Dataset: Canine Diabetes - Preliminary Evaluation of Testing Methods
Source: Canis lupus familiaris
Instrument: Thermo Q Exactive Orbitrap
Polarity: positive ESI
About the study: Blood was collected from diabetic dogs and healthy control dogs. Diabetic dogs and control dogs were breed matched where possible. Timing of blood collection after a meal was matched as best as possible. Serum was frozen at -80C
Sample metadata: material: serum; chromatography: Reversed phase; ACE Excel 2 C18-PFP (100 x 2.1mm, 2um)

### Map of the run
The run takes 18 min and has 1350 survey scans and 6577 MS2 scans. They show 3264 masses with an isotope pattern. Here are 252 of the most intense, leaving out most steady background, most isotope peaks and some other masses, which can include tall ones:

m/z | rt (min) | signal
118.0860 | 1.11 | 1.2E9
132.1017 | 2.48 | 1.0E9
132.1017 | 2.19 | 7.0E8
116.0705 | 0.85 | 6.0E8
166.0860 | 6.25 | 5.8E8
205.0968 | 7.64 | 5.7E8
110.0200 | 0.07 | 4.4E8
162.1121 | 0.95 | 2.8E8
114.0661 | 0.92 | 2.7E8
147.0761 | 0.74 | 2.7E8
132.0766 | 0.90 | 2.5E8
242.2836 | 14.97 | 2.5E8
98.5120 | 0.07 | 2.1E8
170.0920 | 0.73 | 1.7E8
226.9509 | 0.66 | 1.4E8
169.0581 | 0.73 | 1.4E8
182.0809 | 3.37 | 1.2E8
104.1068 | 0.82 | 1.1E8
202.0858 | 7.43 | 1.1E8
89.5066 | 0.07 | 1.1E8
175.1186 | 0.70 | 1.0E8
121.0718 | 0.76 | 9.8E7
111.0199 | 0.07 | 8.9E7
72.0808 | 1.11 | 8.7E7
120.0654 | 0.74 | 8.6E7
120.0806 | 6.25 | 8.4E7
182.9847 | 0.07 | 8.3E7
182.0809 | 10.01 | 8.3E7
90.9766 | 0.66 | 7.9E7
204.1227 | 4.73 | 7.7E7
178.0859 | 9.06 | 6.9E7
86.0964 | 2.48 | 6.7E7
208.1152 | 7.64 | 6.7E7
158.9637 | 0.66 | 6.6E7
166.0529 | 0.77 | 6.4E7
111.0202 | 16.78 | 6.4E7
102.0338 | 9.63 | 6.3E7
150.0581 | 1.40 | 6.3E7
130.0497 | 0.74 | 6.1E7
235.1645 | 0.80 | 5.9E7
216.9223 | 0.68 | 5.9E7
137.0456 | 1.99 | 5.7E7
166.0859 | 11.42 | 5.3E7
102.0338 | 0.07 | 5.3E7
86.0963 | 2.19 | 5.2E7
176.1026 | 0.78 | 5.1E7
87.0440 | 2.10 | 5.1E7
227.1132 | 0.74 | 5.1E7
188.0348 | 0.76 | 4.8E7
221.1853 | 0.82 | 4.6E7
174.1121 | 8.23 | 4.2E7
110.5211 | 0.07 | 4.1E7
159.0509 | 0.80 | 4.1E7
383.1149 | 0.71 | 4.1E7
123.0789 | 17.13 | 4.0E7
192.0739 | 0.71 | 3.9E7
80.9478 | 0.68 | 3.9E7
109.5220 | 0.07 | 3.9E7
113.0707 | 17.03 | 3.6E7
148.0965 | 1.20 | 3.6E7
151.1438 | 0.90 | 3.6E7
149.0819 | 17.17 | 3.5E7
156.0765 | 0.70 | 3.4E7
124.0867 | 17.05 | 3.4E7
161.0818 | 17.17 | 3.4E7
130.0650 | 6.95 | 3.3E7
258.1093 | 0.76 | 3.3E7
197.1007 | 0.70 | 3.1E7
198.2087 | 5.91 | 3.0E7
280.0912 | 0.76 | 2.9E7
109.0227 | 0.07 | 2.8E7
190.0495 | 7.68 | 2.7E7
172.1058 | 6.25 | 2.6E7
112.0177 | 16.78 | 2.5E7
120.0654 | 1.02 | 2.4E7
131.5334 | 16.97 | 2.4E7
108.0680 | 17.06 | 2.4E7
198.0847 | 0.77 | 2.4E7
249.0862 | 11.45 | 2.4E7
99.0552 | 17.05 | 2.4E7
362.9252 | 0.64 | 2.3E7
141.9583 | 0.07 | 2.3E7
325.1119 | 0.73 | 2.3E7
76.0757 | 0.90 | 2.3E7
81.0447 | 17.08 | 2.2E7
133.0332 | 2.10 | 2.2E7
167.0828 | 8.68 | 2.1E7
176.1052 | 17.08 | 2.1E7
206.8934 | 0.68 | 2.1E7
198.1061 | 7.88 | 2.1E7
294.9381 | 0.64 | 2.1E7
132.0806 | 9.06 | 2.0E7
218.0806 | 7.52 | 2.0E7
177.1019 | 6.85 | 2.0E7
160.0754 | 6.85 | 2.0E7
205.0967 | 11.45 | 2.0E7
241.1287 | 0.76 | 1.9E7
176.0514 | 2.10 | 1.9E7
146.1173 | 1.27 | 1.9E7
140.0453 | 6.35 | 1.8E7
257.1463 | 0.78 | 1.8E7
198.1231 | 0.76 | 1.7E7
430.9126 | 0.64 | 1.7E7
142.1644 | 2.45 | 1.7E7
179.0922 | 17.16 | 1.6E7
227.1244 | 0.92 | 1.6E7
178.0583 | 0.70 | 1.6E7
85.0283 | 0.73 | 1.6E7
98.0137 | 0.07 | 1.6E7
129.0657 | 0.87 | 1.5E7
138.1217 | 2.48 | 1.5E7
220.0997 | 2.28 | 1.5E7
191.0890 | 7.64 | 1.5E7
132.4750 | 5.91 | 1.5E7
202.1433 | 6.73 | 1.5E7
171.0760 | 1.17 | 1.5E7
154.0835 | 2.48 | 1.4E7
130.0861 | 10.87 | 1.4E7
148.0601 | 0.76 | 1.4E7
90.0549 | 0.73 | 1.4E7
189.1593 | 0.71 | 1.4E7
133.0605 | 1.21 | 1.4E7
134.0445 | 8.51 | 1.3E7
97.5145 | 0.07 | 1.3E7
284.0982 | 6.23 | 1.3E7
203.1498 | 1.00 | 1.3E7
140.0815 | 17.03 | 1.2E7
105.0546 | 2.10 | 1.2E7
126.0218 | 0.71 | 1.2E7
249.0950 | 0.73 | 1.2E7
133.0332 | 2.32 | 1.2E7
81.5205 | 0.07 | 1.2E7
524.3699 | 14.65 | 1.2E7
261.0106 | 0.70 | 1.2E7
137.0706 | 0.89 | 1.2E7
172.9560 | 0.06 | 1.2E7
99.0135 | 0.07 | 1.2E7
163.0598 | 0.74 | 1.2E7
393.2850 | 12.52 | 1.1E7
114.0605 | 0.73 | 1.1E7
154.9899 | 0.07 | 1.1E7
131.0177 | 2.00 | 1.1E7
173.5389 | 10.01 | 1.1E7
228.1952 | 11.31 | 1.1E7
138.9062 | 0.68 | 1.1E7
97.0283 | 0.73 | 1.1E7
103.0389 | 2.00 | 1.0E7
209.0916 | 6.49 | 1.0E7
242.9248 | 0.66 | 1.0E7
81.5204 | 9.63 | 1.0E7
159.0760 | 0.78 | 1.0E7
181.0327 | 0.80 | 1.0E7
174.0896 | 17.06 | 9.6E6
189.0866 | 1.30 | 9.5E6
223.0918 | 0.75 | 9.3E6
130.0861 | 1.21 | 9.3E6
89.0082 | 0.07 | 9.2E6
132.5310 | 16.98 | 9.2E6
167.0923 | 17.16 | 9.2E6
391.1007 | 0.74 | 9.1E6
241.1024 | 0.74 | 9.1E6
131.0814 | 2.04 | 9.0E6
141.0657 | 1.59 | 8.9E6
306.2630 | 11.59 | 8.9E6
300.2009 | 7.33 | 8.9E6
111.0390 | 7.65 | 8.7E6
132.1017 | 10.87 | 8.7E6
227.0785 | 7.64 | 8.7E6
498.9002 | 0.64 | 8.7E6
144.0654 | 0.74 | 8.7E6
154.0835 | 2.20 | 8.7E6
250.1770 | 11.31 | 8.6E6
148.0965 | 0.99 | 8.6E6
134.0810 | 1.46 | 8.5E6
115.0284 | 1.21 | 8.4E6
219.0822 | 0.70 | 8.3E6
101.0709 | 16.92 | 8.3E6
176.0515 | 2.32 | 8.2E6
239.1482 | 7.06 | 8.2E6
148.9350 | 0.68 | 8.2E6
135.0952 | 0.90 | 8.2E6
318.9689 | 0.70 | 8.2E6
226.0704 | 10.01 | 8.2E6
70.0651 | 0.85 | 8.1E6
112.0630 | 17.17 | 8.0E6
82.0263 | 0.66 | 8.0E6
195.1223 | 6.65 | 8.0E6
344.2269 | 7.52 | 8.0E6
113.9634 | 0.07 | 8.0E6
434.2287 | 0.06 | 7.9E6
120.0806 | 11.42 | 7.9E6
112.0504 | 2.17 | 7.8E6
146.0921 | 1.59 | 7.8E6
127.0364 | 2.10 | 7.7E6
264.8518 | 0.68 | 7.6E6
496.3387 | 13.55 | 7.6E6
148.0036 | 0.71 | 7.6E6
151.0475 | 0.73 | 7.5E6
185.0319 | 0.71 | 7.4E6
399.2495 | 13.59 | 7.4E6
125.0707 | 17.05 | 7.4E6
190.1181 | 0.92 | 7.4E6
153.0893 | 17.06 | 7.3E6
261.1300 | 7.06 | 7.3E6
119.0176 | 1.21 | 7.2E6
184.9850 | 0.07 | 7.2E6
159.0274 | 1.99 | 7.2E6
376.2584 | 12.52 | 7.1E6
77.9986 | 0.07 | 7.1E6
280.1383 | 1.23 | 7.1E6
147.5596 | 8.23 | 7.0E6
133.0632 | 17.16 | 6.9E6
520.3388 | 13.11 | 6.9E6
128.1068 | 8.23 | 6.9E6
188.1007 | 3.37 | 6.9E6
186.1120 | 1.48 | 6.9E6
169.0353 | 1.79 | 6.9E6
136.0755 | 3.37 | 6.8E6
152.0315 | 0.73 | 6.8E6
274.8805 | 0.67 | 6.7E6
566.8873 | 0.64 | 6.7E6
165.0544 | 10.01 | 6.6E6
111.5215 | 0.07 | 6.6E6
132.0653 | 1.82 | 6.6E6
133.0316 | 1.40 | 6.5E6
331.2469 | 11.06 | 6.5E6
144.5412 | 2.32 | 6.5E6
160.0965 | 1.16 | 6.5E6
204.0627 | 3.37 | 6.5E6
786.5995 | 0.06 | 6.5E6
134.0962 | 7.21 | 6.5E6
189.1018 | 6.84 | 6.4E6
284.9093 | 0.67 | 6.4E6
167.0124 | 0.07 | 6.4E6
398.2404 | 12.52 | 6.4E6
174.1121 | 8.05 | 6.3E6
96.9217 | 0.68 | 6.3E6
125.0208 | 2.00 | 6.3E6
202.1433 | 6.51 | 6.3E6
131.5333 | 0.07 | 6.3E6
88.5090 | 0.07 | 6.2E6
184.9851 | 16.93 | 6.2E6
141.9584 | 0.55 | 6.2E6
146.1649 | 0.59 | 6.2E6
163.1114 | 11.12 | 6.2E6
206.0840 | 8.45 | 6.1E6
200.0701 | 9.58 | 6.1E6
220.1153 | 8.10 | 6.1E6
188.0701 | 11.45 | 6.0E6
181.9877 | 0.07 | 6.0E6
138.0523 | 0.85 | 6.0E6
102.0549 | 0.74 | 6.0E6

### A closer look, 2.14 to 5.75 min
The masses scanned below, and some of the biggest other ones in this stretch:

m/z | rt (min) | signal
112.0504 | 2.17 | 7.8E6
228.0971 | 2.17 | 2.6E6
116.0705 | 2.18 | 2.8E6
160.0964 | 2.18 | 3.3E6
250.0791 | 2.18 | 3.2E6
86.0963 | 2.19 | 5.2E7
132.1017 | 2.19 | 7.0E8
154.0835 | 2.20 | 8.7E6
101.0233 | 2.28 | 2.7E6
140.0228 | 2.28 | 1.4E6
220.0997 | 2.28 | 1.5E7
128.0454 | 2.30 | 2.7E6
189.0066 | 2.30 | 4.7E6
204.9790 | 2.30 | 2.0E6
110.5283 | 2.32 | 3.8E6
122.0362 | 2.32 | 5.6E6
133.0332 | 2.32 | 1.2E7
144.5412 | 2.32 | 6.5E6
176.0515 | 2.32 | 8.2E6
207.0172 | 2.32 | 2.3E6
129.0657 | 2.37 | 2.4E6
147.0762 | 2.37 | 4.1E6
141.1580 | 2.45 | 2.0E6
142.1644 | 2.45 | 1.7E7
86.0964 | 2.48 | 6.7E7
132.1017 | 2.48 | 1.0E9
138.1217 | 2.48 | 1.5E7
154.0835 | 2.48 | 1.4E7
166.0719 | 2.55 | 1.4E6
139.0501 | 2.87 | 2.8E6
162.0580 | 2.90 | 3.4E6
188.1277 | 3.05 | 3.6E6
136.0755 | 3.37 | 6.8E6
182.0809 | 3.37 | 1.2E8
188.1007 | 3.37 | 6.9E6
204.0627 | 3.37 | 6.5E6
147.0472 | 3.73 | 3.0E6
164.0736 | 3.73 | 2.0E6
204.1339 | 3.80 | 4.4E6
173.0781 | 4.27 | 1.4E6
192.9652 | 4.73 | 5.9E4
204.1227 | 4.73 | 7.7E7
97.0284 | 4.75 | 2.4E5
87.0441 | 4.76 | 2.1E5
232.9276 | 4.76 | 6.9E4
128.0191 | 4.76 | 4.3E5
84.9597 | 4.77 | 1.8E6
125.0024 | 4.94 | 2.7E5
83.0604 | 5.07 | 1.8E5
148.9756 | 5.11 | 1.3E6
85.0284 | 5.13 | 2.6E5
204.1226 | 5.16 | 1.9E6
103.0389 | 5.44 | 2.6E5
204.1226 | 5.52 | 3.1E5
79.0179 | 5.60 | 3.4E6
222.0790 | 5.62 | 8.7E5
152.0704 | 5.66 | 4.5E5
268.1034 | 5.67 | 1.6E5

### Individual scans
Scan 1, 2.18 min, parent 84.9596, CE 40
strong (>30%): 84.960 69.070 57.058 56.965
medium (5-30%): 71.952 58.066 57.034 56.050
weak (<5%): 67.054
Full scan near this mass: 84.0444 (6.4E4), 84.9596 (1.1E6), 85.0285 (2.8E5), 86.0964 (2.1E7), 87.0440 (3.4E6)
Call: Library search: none. No formula scored well. Losses from the precursor: CO to 56.965.

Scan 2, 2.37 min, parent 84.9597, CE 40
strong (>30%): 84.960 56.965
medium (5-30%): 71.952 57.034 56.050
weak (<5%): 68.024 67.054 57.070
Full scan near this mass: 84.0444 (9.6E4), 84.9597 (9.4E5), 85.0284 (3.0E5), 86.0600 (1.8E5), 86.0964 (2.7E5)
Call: Reads as inorganic or metal-containing ion.

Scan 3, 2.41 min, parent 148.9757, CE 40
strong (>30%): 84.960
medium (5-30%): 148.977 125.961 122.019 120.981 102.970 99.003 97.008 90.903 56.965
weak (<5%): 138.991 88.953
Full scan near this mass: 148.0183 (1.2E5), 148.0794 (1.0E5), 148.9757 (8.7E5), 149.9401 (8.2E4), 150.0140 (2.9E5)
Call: Reads as inorganic or metal-containing ion.

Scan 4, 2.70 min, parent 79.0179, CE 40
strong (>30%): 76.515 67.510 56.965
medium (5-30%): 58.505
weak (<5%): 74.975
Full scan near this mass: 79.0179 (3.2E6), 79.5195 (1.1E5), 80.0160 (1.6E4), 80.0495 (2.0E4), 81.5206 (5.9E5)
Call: Composition C5H3O+; not identified further. Possibly formed in the source. Much of the strong signal is not assigned to this ion.

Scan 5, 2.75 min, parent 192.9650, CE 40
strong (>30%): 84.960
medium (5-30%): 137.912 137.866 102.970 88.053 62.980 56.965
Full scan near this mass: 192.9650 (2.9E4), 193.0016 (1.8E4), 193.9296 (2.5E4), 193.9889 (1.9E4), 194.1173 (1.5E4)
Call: Probably not a sample metabolite as such: calcium adduct ion, CaC3H5O7+. The spectrum may be mixed.

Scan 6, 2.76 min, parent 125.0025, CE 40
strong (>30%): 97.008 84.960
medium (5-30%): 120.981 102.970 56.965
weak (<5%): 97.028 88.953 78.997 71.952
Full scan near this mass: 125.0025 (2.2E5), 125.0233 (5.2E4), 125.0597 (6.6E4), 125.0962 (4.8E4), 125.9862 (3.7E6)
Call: Reads as inorganic or metal-containing ion. The spectrum may be mixed.

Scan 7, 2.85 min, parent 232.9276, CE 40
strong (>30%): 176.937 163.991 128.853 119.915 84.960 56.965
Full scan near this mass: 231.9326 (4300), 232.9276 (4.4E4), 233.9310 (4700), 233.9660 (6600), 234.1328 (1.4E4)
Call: Reads as inorganic or metal-containing ion. A better scan would help confirm this.

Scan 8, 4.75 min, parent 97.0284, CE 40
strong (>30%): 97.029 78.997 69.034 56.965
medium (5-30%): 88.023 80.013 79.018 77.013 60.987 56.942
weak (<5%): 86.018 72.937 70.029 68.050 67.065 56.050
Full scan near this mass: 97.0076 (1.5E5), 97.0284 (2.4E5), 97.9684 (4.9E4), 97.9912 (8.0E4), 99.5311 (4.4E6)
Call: Best ion formula, uncertain: C5H5O2+. The spectrum may be mixed.

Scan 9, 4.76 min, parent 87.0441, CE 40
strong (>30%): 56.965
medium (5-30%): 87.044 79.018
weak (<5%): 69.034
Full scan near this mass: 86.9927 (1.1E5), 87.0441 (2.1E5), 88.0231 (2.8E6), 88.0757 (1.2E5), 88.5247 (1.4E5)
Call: Best ion formula, uncertain: C4H7O2+. Possibly formed in the source. Much of the strong signal is not assigned to this ion.

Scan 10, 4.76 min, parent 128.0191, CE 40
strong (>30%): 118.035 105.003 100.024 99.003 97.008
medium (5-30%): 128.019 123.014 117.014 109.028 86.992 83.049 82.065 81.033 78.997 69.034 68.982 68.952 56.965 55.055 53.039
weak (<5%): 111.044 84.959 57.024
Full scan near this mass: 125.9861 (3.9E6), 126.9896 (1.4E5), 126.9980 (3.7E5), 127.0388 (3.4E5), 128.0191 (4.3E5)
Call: Probably not a sample metabolite as such: magnesium adduct ion, MgC3H6NO3+.

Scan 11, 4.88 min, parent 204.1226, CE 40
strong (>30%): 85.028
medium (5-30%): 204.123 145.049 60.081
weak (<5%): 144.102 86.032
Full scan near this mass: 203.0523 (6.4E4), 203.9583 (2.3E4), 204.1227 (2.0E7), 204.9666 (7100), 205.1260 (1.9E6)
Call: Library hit: Acetylcarnitine; C9H18NO4; [M]+; C[N+](C)(C)CC(CC(=O)O)OC(C)=O. A positional isomer or stereoisomer could give the same spectrum.
Fragment ions: 60.081 C3H10N+ protonated trimethylamine; 85.028 C4H5O2+ acylcarnitine marker; 144.102 C7H14NO2+ (C2H4O2 lost); 145.049 C6H9O4+ (C3H9N lost); 204.123 C9H18NO4+ (precursor)

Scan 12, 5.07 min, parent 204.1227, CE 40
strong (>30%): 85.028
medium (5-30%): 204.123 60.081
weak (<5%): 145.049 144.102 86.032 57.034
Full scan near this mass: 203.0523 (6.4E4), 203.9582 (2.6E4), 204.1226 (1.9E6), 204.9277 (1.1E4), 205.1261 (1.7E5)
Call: C9H18NO4, seen as [M]+. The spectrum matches Acetylcarnitine, CC(=O)OC(CC(=O)O)C[N+](C)(C)C (MSI level 2). Class: Lipids and lipid-like molecules / Fatty Acyls.
Fragment ions: 60.081 C3H10N+ protonated trimethylamine; 85.028 C4H5O2+ acylcarnitine marker; 144.102 C7H14NO2+ (C2H4O2 lost); 145.049 C6H9O4+ (C3H9N lost); 204.123 C9H18NO4+ (precursor)

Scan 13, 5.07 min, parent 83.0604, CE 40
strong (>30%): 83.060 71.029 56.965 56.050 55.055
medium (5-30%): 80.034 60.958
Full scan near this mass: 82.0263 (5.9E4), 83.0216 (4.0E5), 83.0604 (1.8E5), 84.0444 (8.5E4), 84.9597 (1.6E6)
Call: Composition C4H7N2+; not identified further. A better scan would help confirm this. The spectrum may be mixed.

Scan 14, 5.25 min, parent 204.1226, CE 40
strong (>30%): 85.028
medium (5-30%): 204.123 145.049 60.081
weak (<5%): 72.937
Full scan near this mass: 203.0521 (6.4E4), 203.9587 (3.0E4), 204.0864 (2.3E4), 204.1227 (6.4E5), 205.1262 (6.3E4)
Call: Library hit: Acetylcarnitine; C9H18NO4; [M]+; CC(=O)OC(CC(=O)O)C[N+](C)(C)C.
Fragment ions: 60.081 C3H10N+ protonated trimethylamine; 85.028 C4H5O2+ acylcarnitine marker; 145.049 C6H9O4+ (C3H9N lost); 204.123 C9H18NO4+ (precursor)

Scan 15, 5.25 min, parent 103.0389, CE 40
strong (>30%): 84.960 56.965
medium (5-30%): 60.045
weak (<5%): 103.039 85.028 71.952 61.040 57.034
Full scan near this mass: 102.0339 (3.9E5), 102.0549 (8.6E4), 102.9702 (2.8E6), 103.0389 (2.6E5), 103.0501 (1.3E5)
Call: Composition C4H7O3+; not identified further. A better scan would help confirm this. Much of the strong signal is not assigned to this ion. The spectrum may be mixed.

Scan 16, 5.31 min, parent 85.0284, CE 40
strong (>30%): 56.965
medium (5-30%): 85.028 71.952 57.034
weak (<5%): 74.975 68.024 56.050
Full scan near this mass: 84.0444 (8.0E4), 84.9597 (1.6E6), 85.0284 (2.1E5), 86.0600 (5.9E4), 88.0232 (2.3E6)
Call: Composition C4H5O2+; not identified further. Another ion of the same compound would help confirm this. Much of the strong signal is not assigned to this ion. The spectrum may be mixed.

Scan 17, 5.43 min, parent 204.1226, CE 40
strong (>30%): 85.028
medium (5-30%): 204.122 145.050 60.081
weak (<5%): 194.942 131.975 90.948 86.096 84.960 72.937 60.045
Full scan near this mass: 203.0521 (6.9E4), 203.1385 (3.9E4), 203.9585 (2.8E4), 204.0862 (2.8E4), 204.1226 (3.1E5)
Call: Composition C9H18NO4+; not identified further. Class: Carboxylic acids and derivatives.
Fragment ions: 60.081 C3H10N+ (C6H8O4 lost); 85.028 C4H5O2+ (C5H13NO2 lost); 145.050 C6H9O4+ (C3H9N lost); 204.122 C9H18NO4+ (precursor)

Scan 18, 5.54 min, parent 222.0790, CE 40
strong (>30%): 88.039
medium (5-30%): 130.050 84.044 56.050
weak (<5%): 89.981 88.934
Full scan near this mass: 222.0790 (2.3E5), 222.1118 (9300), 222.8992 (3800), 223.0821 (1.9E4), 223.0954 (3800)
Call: Likely formula C8H15NO4S ([M+H]+, ion C8H16NO4S+). Class: Carboxylic acids and derivatives.
Fragment ions: 56.050 C3H6N+ (C5H10O4S lost); 84.044 C4H6NO+ (C4H10O3S lost); 88.039 C3H6NO2+ (C5H10O2S lost); 130.050 C5H8NO3+ (C3H8OS lost)

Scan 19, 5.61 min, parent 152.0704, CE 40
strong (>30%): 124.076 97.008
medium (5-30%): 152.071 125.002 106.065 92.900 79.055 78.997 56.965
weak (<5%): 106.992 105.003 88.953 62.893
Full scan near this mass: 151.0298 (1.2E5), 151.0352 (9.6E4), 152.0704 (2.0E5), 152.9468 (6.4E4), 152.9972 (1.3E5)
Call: Composition C8H10NO2+; not identified further.
Fragment ions: 79.055 C6H7+ (C2H3NO2 lost); 106.065 C7H8N+ (CH2O2 lost); 124.076 C7H10NO+ (CO lost); 152.071 C8H10NO2+ (precursor)

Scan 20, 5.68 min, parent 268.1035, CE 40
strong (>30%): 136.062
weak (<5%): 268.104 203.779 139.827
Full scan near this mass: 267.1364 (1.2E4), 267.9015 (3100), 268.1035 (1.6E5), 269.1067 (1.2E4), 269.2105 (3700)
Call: Composition C10H14N5O4+; not identified further.
Candidates for C10H13N5O4 [M+H]+, with the chance of each: 2-(hydroxymethyl)-5-(2-imino-1H-purin-9-yl)oxolane-3,4-diol, N=c1nc2c(c[nH]1)ncn2C1OC(CO)C(O)C1O 0.12; Adenosine, Nc1ncnc2c1ncn2C1OC(CO)C(O)C1O 0.08; 2-(6-aminopurin-9-yl)-5-methoxyoxolane-3,4-diol, COC1OC(n2cnc3c(N)ncnc32)C(O)C1O 0.05; none of these 0.75
Fragment ions: 136.062 C5H6N5+ (C5H8O4 lost); 268.104 C10H14N5O4+ (precursor)

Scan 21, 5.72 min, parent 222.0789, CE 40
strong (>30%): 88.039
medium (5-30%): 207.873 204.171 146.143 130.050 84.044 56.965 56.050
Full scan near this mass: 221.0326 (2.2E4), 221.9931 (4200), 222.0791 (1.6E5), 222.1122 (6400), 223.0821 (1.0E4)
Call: Likely formula C8H15NO4S ([M+H]+, ion C8H16NO4S+). Class: Carboxylic acids and derivatives.
Fragment ions: 56.050 C3H6N+ (C5H10O4S lost); 84.044 C4H6NO+ (C4H10O3S lost); 88.039 C3H6NO2+ (C5H10O2S lost); 130.050 C5H8NO3+ (C3H8OS lost)

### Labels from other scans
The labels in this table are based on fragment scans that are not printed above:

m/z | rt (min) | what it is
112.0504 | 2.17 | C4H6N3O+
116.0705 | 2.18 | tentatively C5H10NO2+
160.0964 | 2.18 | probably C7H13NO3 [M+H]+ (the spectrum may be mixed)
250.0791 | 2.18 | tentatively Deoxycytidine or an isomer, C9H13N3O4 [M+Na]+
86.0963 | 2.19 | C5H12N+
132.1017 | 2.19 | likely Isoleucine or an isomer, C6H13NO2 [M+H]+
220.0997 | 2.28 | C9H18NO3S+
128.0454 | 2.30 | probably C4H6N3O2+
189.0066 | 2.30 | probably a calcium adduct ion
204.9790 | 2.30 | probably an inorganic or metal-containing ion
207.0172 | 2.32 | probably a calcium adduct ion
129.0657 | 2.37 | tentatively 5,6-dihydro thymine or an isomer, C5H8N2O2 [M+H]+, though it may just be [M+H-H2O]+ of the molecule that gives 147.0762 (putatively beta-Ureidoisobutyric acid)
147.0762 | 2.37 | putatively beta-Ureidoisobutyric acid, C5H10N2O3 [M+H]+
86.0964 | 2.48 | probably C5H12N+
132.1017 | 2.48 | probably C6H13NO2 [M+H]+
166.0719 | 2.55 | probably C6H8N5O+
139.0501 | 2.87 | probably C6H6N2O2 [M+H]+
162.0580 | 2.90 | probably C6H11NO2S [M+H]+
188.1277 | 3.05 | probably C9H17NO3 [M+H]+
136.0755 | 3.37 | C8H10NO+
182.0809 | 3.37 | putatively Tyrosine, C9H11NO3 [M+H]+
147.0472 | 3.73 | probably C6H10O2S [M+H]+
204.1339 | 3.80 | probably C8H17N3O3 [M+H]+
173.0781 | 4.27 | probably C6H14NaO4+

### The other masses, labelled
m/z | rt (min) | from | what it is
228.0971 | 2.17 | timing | probably [M+H]+ of the molecule that gives 250.0791 (tentatively Deoxycytidine or an isomer)
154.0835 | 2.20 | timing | probably [M+Na]+ of the molecule that gives 132.1017 (likely Isoleucine or an isomer)
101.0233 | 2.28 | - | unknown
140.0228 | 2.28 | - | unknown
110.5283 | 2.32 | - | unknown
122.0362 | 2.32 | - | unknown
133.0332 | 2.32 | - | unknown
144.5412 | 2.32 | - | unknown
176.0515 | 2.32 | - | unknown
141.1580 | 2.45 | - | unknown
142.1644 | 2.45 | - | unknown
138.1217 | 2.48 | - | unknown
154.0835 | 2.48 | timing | probably [M+Na]+ of the molecule that gives 132.1017 (C6H13NO2)
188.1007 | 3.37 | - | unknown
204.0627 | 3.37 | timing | probably [M+Na]+ of the molecule that gives 182.0809 (putatively Tyrosine)
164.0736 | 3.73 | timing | probably [M+NH4]+ of the molecule that gives 147.0472 (C6H10O2S)
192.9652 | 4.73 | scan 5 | probably a calcium adduct ion
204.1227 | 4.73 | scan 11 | putatively Acetylcarnitine, C9H18NO4 [M]+
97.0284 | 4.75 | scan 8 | tentatively C5H5O2+ (the spectrum may be mixed)
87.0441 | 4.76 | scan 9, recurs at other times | tentatively C4H7O2+ (the spectrum may be mixed) (perhaps background, or a peak's tail)
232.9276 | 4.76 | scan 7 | probably an inorganic or metal-containing ion
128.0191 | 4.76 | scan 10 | probably a magnesium adduct ion
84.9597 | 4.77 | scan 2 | probably an inorganic or metal-containing ion
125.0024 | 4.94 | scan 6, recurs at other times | probably an inorganic or metal-containing ion (perhaps background, or a peak's tail)
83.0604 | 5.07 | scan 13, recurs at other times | probably C4H7N2+ (the spectrum may be mixed) (perhaps background, or a peak's tail)
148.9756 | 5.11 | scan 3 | probably an inorganic or metal-containing ion
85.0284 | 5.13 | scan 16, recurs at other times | probably C4H5O2+ (the spectrum may be mixed) (perhaps background, or a peak's tail)
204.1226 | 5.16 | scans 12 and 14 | putatively Acetylcarnitine, C9H18NO4 [M]+
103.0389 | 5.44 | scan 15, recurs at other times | probably C4H7O3+ (the spectrum may be mixed) (perhaps background, or a peak's tail)
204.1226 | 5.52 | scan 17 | C9H18NO4+
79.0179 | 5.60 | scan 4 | probably C5H3O+ (the spectrum may be mixed)
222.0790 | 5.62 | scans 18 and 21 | probably C8H15NO4S [M+H]+
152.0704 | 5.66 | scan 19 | C8H10NO2+
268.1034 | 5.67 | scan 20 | C10H14N5O4+

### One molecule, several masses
- At 2.18 min, 2 masses probably come from one molecule, tentatively Deoxycytidine or an isomer (C9H13N3O4): 250.0791 [M+Na]+ and 228.0971 [M+H]+.
- At 2.19 min, 2 masses probably come from one molecule, likely Isoleucine or an isomer (C6H13NO2): 132.1017 [M+H]+ and 154.0835 [M+Na]+.
- At 2.48 min, 2 masses probably come from one molecule, C6H13NO2: 132.1017 [M+H]+ and 154.0835 [M+Na]+.
- At 3.37 min, 2 masses probably come from one molecule, putatively Tyrosine (C9H11NO3): 182.0809 [M+H]+ and 204.0627 [M+Na]+.
- At 3.73 min, 2 masses probably come from one molecule, C6H10O2S: 147.0472 [M+H]+ and 164.0736 [M+NH4]+.